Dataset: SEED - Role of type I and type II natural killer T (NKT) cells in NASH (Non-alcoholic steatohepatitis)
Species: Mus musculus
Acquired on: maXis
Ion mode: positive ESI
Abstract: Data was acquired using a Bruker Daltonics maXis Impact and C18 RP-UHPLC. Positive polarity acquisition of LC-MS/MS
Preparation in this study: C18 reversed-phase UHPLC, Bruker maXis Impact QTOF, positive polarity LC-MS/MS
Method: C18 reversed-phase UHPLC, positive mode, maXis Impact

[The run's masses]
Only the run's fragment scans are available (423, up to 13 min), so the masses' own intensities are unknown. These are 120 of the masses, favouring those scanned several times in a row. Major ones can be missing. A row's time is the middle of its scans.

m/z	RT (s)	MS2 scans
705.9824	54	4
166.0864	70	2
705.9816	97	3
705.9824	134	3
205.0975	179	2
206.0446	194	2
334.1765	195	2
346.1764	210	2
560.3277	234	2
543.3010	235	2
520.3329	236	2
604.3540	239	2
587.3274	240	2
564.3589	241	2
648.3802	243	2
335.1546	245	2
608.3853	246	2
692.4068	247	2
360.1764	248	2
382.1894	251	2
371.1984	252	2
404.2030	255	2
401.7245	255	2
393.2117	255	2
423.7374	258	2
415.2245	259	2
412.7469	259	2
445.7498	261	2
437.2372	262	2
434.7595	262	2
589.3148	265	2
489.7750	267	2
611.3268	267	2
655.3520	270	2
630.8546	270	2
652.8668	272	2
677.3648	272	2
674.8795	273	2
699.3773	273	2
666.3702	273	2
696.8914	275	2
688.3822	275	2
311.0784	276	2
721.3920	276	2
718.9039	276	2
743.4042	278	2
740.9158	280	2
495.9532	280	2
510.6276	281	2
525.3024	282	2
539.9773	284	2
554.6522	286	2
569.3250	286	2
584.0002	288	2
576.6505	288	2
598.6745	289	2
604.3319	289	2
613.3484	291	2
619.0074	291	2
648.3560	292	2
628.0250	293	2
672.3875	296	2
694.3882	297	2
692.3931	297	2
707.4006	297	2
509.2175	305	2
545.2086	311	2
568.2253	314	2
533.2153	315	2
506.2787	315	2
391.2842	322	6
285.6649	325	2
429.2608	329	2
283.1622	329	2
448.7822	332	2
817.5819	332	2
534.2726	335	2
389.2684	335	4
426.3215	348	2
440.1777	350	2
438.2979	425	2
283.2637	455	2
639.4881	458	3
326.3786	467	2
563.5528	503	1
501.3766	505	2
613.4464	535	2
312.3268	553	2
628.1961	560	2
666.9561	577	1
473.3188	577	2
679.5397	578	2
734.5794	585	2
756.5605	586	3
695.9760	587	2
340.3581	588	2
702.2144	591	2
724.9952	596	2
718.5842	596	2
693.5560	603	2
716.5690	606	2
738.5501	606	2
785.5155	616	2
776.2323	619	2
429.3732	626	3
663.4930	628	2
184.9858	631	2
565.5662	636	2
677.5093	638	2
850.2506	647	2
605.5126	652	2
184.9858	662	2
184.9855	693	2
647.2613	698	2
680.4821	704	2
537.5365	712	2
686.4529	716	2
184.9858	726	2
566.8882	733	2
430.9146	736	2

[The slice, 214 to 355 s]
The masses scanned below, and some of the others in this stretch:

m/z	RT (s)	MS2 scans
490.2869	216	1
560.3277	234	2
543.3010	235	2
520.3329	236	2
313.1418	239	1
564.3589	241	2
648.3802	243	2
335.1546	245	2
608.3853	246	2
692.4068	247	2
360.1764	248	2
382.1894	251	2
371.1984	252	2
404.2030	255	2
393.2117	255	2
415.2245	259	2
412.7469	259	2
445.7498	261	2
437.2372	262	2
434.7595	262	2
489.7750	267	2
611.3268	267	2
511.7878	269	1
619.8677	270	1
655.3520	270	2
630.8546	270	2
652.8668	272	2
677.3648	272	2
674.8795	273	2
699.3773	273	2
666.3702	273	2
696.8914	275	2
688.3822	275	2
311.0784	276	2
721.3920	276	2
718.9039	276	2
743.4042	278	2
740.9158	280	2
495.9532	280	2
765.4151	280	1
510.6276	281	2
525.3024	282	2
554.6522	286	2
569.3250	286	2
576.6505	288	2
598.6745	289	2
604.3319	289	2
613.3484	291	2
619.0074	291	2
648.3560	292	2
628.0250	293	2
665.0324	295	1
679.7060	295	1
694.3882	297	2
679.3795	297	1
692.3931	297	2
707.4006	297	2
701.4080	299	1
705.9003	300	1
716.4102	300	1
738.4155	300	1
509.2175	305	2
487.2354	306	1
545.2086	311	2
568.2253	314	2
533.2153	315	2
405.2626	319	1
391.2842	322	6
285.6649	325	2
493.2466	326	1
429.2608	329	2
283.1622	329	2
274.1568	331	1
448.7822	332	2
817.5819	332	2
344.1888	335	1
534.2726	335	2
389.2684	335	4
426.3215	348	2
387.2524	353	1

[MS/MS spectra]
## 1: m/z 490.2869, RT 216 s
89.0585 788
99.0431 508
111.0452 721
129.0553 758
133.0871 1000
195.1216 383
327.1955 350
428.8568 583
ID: Composition C20H44NO12+; not identified further. A better scan would help confirm this.

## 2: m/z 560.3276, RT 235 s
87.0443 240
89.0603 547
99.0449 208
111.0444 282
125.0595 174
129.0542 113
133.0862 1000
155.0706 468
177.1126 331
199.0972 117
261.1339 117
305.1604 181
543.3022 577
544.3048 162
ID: Ion C24H50NO13+, likely [M+NH4]+ of C24H46O13; structure open. Estimated probability 0.79.
Annotated peaks: 87.0443 = C4H7O2+; 89.0603 = C4H9O2+; 99.0449 = C5H7O2+; 111.0444 = C6H7O2+; 125.0595 = C7H9O2+; 129.0542 = C6H9O3+; 133.0862 = C6H13O3+; 155.0706 = C8H11O3+; 199.0972 = C10H15O4+; 261.1339 = C12H21O6+; 305.1604 = C14H25O7+; 543.3022 = C24H47O13+ loss of NH3

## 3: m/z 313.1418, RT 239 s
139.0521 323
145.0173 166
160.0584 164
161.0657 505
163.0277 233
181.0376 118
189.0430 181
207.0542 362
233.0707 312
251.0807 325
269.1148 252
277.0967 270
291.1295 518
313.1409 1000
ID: No confident formula. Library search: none.

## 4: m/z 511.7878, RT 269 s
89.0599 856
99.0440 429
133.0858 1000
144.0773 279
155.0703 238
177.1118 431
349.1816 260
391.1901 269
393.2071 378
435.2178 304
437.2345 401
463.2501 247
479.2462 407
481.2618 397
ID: By mass alone: 155.0703 C8H11O3+, 144.0773 C5H10N3O2+, 133.0858 C6H13O3+, 99.0440 C5H7O2+, 89.0599 C4H9O2+. No confident formula. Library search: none.

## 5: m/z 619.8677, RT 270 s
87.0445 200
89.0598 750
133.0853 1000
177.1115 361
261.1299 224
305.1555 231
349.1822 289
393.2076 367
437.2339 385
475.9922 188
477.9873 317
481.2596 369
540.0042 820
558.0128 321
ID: By mass alone: 89.0598 C4H9O2+, 87.0445 C4H7O2+. No confident formula. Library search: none.

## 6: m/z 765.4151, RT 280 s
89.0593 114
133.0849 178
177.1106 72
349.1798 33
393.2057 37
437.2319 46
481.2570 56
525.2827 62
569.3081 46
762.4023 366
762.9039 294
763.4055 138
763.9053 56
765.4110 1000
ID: By mass alone: 89.0593 C4H9O2+. No confident formula. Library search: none.

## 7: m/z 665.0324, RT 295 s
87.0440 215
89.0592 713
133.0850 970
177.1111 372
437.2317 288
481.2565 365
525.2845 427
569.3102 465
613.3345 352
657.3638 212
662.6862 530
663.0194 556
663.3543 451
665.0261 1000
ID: By mass alone: 87.0440 C4H7O2+. No confident formula. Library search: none.

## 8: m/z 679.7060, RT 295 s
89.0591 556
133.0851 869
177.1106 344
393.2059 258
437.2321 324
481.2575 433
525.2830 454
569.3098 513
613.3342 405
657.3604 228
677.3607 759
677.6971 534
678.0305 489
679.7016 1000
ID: No confident formula. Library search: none.

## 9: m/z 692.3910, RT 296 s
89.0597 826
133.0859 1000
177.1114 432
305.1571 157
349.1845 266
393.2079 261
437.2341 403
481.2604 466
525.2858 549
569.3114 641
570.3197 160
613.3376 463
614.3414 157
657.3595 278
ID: By mass alone: 133.0859 C6H13O3+, 89.0597 C4H9O2+. No confident formula. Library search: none.

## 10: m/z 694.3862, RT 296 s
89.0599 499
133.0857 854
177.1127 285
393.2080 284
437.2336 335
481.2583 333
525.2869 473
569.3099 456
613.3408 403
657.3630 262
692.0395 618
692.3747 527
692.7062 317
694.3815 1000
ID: By mass alone: 89.0599 C4H9O2+. No confident formula. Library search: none.

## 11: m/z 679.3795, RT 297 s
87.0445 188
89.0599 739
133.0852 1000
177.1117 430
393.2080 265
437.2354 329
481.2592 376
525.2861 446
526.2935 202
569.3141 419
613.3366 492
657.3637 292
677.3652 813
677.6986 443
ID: By mass alone: 89.0599 C4H9O2+, 87.0445 C4H7O2+. No confident formula. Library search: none.

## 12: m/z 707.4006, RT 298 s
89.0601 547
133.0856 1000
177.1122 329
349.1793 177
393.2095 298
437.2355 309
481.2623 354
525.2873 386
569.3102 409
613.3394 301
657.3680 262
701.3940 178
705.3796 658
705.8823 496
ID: By mass alone: 89.0601 C4H9O2+. No confident formula. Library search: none.

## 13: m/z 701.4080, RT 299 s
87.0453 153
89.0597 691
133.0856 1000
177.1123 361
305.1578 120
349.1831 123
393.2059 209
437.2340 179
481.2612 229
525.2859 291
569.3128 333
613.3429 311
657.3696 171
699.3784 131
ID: By mass alone: 89.0597 C4H9O2+. No confident formula. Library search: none.

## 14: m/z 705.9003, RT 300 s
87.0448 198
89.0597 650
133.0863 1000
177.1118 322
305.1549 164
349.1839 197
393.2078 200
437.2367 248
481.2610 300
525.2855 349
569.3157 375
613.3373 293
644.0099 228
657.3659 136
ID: By mass alone: 133.0863 C6H13O3+, 89.0597 C4H9O2+, 87.0448 C4H7O2+. No confident formula. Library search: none.

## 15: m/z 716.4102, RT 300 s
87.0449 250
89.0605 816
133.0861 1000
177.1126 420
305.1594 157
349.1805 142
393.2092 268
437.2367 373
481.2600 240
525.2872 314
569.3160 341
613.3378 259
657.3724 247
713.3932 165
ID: By mass alone: 133.0861 C6H13O3+. No confident formula. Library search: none.

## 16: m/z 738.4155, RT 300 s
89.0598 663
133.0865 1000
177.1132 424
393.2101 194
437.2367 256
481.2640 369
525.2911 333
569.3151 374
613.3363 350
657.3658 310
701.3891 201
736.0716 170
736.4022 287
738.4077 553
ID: By mass alone: 133.0865 C6H13O3+, 89.0598 C4H9O2+. No confident formula. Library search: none.

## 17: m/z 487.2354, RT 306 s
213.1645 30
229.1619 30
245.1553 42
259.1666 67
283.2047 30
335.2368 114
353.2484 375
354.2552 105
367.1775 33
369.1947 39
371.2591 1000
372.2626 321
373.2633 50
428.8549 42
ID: Tentative composition C24H39O8S+.

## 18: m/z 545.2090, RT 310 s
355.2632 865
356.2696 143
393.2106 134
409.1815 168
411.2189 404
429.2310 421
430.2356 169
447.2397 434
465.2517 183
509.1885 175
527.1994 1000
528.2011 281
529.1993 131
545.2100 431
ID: Neutral losses: H2O to 527.1994, 2 H2O to 509.1885, SO3 to 465.2517. No confident formula. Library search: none.

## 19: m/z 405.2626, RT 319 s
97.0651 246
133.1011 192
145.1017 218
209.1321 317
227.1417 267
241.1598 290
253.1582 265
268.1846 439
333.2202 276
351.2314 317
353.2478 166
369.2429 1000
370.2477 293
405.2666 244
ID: [M+H]+ of C24H36O5; a weak lead is 7alpha,12alpha-dihydroxy-3-oxochol-4-en-24-oate, CC(CCC(=O)O)C1CCC2C3C(O)CC4=CC(=O)CCC4(C)C3CC(O)C12C or something close to it. Estimated probability 0.51. Class: Steroids and steroid derivatives.
Annotated peaks: 97.0651 = C6H9O+; 133.1011 = C10H13+; 145.1017 = C11H13+; 209.1321 = C16H17+; 241.1598 = C17H21O+ loss of C7H16O4; 351.2314 = C24H31O2+ loss of 3 H2O; 369.2429 = C24H33O3+ loss of 2 H2O; 405.2666 = C24H37O5+ (precursor)
Chance of each structure for C24H36O5 [M+H]+: 7alpha,12alpha-dihydroxy-3-oxochol-4-en-24-oate, CC(CCC(=O)O)C1CCC2C3C(O)CC4=CC(=O)CCC4(C)C3CC(O)C12C (36%); 3alpha,12alpha-Dihydroxy-6-oxo-5beta-chol-7-en-24-oic Acid, CC(CCC(=O)O)C1CCC2C3=CC(=O)C4CC(O)CCC4(C)C3CC(O)C21C (12%); none of these (52%)

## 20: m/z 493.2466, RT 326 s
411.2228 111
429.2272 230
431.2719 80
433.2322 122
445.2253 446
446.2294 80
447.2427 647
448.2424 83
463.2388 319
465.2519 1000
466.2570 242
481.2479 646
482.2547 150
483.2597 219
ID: Neutral losses: CO to 465.2519, CH2O2 to 447.2427. No confident formula. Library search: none.

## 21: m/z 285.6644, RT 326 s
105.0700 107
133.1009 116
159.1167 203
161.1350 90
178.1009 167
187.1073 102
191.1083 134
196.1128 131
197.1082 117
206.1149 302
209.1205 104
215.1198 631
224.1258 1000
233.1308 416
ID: No confident formula. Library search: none.

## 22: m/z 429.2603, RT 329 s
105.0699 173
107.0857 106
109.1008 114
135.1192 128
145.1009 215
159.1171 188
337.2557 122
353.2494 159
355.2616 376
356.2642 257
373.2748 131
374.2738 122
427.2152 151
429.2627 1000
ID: Ion C24H38NaO5+, likely [M+Na]+ of C24H38O5; structure open. Estimated probability 0.90. Class: Steroids and steroid derivatives. A better scan would help confirm this.
Annotated peaks: 105.0699 = C8H9+; 107.0857 = C8H11+; 109.1008 = C8H13+; 145.1009 = C11H13+; 159.1171 = C12H15+; 353.2494 = C24H33O2+; 355.2616 = C22H36NaO2+ loss of C2H2O3; 429.2627 = C24H38NaO5+ (precursor)

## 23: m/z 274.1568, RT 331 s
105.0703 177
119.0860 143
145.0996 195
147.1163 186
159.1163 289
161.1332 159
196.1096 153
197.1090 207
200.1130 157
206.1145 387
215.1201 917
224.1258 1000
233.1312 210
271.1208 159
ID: Neutral losses: C6H6 to 196.1096. By mass alone: 161.1332 C12H17+, 119.0860 C9H11+, 105.0703 C8H9+. No confident formula. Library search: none.

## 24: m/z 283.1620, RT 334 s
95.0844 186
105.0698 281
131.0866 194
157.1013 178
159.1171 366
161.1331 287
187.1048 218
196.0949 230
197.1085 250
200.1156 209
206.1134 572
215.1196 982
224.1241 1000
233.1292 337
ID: No confident formula. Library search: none.

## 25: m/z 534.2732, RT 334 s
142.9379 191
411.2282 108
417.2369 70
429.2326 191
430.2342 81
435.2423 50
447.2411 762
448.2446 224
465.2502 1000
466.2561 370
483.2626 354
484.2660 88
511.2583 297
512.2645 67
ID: Tentative formulas, best first: C25H44NO9S+, score 0.14. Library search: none.

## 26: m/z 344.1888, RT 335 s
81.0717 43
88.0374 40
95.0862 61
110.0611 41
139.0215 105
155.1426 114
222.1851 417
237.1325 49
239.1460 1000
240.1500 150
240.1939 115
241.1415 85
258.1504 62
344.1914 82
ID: Tentative composition C17H30NO4S+. Estimated probability 0.57.
Annotated peaks: 95.0862 = C7H11+; 110.0611 = C6H8NO+; 139.0215 = C7H7OS+; 155.1426 = C10H19O+ loss of C7H11NO3S; 222.1851 = C14H24NO+ loss of C3H6O3S; 239.1460 = C14H23OS+ loss of C3H7NO3; 344.1914 = C17H30NO4S+ (precursor)

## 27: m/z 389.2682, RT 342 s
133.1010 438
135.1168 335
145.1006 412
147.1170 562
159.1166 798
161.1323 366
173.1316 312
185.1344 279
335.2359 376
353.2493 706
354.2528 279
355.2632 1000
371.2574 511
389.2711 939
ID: Composition C24H37O4+; not identified further. Estimated probability 1.00. Class: Steroids and steroid derivatives.
Annotated peaks: 133.1010 = C10H13+; 135.1168 = C10H15+; 145.1006 = C11H13+; 147.1170 = C11H15+; 159.1166 = C12H15+; 161.1323 = C12H17+; 353.2493 = C24H33O2+ loss of 2 H2O; 371.2574 = C24H35O3+ loss of H2O; 389.2711 = C24H37O4+ (precursor)
Chance of each structure for C24H36O4 [M+H]+: 3,7-Diketocholanic acid, CC(CCC(=O)O)C1CCC2C3C(=O)CC4CC(=O)CCC4(C)C3CCC12C (7%); 3,6-Diketocholanic acid, CC(CCC(=O)O)C1CCC2C3CC(=O)C4CC(=O)CCC4(C)C3CCC12C (4%); none of these (89%)

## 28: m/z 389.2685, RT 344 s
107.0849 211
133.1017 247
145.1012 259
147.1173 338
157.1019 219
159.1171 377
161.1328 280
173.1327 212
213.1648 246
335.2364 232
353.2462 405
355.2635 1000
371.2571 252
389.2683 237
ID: Composition C24H37O4+; not identified further. Estimated probability 1.00. Class: Steroids and steroid derivatives.
Annotated peaks: 107.0849 = C8H11+; 133.1017 = C10H13+; 145.1012 = C11H13+; 147.1173 = C11H15+; 157.1019 = C12H13+; 159.1171 = C12H15+; 161.1328 = C12H17+; 173.1327 = C13H17+; 213.1648 = C16H21+ loss of C8H16O4; 335.2364 = C24H31O+ loss of 3 H2O; 389.2683 = C24H37O4+ (precursor)

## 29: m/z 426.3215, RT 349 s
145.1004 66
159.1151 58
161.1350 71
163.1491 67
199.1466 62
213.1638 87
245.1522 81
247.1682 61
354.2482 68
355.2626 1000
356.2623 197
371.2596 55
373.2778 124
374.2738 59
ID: [M+NH4]+ of C24H40O5; probably cholic acid, CC(CCC(=O)O)C1CCC2C3C(O)CC4CC(O)CCC4(C)C3CC(O)C12C or a near isomer. Estimated probability 0.76. Class: Steroids and steroid derivatives. A better scan would help confirm this.
Annotated peaks: 163.1491 = C12H19+; 213.1638 = C16H21+; 355.2626 = C24H35O2+
Chance of each structure for C24H40O5 [M+NH4]+: cholic acid, CC(CCC(=O)O)C1CCC2C3C(O)CC4CC(O)CCC4(C)C3CC(O)C12C (10%); avicholic acid, CC(CCC(=O)O)C1C(O)CC2C3C(O)CC4CC(O)CCC4(C)C3CCC21C (9%); 1,3,12-Trihydroxycholan-24-oic acid, CC(CCC(=O)O)C1CCC2C3CCC4CC(O)CC(O)C4(C)C3CC(O)C12C (9%); CC(CCC(=O)O)C1CCC2C3C(O)CC4CC(O)CCC4(C)C3C(O)CC12C (7%); 3a,4b,12a-Trihydroxy-5b-cholanoic acid, CC(CCC(=O)O)C1CCC2C3CCC4C(O)C(O)CCC4(C)C3CC(O)C12C (6%); none of these (59%)

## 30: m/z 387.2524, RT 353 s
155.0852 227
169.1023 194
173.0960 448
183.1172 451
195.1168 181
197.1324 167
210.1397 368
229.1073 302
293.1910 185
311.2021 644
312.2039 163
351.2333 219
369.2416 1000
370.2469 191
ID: Composition C24H35O4+; not identified further. Estimated probability 1.00. Class: Steroids and steroid derivatives.
Annotated peaks: 155.0852 = C12H11+; 169.1023 = C13H13+; 173.0960 = C12H13O+; 183.1172 = C14H15+; 195.1168 = C15H15+ loss of C9H20O4; 197.1324 = C15H17+ loss of C9H18O4; 210.1397 = C16H18+•; 293.1910 = C21H25O+; 311.2021 = C21H27O2+ loss of C3H8O2; 351.2333 = C24H31O2+ loss of 2 H2O
Chance of each structure: 12alpha-hydroxy-3-oxochola-4,6-dien-24-oate, CC(CCC(=O)O)C1CCC2C3C=CC4=CC(=O)CCC4(C)C3CC(O)C12C as [M+H]+ (30%); 7alpha,12alpha-dihydroxy-3-oxochol-4-en-24-oate, CC(CCC(=O)O)C1CCC2C3C(O)CC4=CC(=O)CCC4(C)C3CC(O)C12C as [M+H-H2O]+ (5%); none of these (65%)

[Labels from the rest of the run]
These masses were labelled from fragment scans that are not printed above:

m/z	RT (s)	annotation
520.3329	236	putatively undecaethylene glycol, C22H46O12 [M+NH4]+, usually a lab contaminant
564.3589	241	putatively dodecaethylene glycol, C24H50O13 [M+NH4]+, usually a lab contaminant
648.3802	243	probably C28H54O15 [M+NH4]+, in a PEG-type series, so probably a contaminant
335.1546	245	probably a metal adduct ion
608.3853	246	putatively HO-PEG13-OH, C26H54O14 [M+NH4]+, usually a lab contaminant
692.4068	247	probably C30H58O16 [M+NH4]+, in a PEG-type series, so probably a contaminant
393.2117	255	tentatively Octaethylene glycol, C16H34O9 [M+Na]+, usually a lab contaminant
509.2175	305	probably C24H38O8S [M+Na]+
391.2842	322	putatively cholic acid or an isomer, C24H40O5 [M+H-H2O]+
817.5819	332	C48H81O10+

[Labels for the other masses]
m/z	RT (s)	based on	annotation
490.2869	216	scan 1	probably C20H44NO12+
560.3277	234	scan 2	probably C24H46O13 [M+NH4]+, in a PEG-type series, so probably a contaminant
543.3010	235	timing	probably [M+H]+ of the molecule that gives 560.3277 (C24H46O13), in a PEG-type series, so probably a contaminant
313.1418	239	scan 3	not assigned
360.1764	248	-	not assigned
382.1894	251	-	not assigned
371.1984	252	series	likely an ethoxylated polymer, in a series 44.026 Da apart in neutral mass
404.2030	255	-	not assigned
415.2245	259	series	likely an ethoxylated polymer, in a series 44.026 Da apart in neutral mass
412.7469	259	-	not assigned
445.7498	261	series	likely an ethoxylated polymer, in a series 44.026 Da apart in neutral mass
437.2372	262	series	likely an ethoxylated polymer, in a series 44.026 Da apart in neutral mass
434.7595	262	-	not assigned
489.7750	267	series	likely an ethoxylated polymer, in a series 44.026 Da apart in neutral mass
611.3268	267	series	likely an ethoxylated polymer, in a series 44.026 Da apart in neutral mass
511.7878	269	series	likely an ethoxylated polymer, in a series 44.026 Da apart in neutral mass
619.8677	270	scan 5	not assigned
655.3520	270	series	likely an ethoxylated polymer, in a series 44.026 Da apart in neutral mass
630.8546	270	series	likely an ethoxylated polymer, in a series 44.026 Da apart in neutral mass
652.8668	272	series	likely an ethoxylated polymer, in a series 44.026 Da apart in neutral mass
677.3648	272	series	likely an ethoxylated polymer, in a series 44.026 Da apart in neutral mass
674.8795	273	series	likely an ethoxylated polymer, in a series 44.026 Da apart in neutral mass
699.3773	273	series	likely an ethoxylated polymer, in a series 44.026 Da apart in neutral mass
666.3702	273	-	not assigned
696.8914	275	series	likely an ethoxylated polymer, in a series 44.026 Da apart in neutral mass
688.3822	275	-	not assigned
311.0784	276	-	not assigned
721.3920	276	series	likely an ethoxylated polymer, in a series 44.026 Da apart in neutral mass
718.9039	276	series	likely an ethoxylated polymer, in a series 44.026 Da apart in neutral mass
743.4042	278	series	likely an ethoxylated polymer, in a series 44.026 Da apart in neutral mass
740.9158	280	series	likely an ethoxylated polymer, in a series 44.026 Da apart in neutral mass
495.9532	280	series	likely an ethoxylated polymer, in a series 44.026 Da apart in neutral mass
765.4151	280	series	likely an ethoxylated polymer, in a series 44.026 Da apart in neutral mass
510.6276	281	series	likely an ethoxylated polymer, in a series 44.026 Da apart in neutral mass
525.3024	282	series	likely an ethoxylated polymer, in a series 44.026 Da apart in neutral mass
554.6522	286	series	likely an ethoxylated polymer, in a series 44.026 Da apart in neutral mass
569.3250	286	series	likely an ethoxylated polymer, in a series 44.026 Da apart in neutral mass
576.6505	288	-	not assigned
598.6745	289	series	likely an ethoxylated polymer, in a series 44.026 Da apart in neutral mass
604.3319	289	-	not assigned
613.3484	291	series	likely an ethoxylated polymer, in a series 44.026 Da apart in neutral mass
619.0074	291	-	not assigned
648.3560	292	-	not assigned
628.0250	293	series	likely an ethoxylated polymer, in a series 44.026 Da apart in neutral mass
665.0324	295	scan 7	not assigned
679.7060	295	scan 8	not assigned
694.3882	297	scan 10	not assigned
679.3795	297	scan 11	not assigned
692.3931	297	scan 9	not assigned
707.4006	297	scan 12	not assigned
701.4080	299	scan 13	not assigned
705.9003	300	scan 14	not assigned
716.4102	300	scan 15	not assigned
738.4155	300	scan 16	not assigned
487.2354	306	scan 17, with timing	probably [M+H]+ of the molecule that gives 509.2175 (C24H38O8S)
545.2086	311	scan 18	not assigned
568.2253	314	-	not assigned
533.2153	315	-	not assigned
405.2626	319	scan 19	tentatively 7alpha,12alpha-dihydroxy-3-oxochol-4-en-24-oate or an isomer, C24H36O5 [M+H]+
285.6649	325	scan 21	not assigned
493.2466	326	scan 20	not assigned
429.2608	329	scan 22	probably C24H38O5 [M+Na]+
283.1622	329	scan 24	not assigned
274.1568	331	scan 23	not assigned
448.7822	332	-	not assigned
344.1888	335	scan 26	tentatively C17H30NO4S+
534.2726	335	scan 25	not assigned
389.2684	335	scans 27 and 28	C24H37O4+
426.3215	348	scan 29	likely cholic acid or an isomer, C24H40O5 [M+NH4]+
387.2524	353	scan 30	C24H35O4+

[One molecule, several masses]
- At 234 s, 2 masses probably come from one molecule, C24H46O13, in a PEG-type series, so probably a contaminant: 560.3277 [M+NH4]+ and 543.3010 [M+H]+.
- At 305 s, 2 masses probably come from one molecule, C24H38O8S: 509.2175 [M+Na]+ and 487.2354 [M+H]+.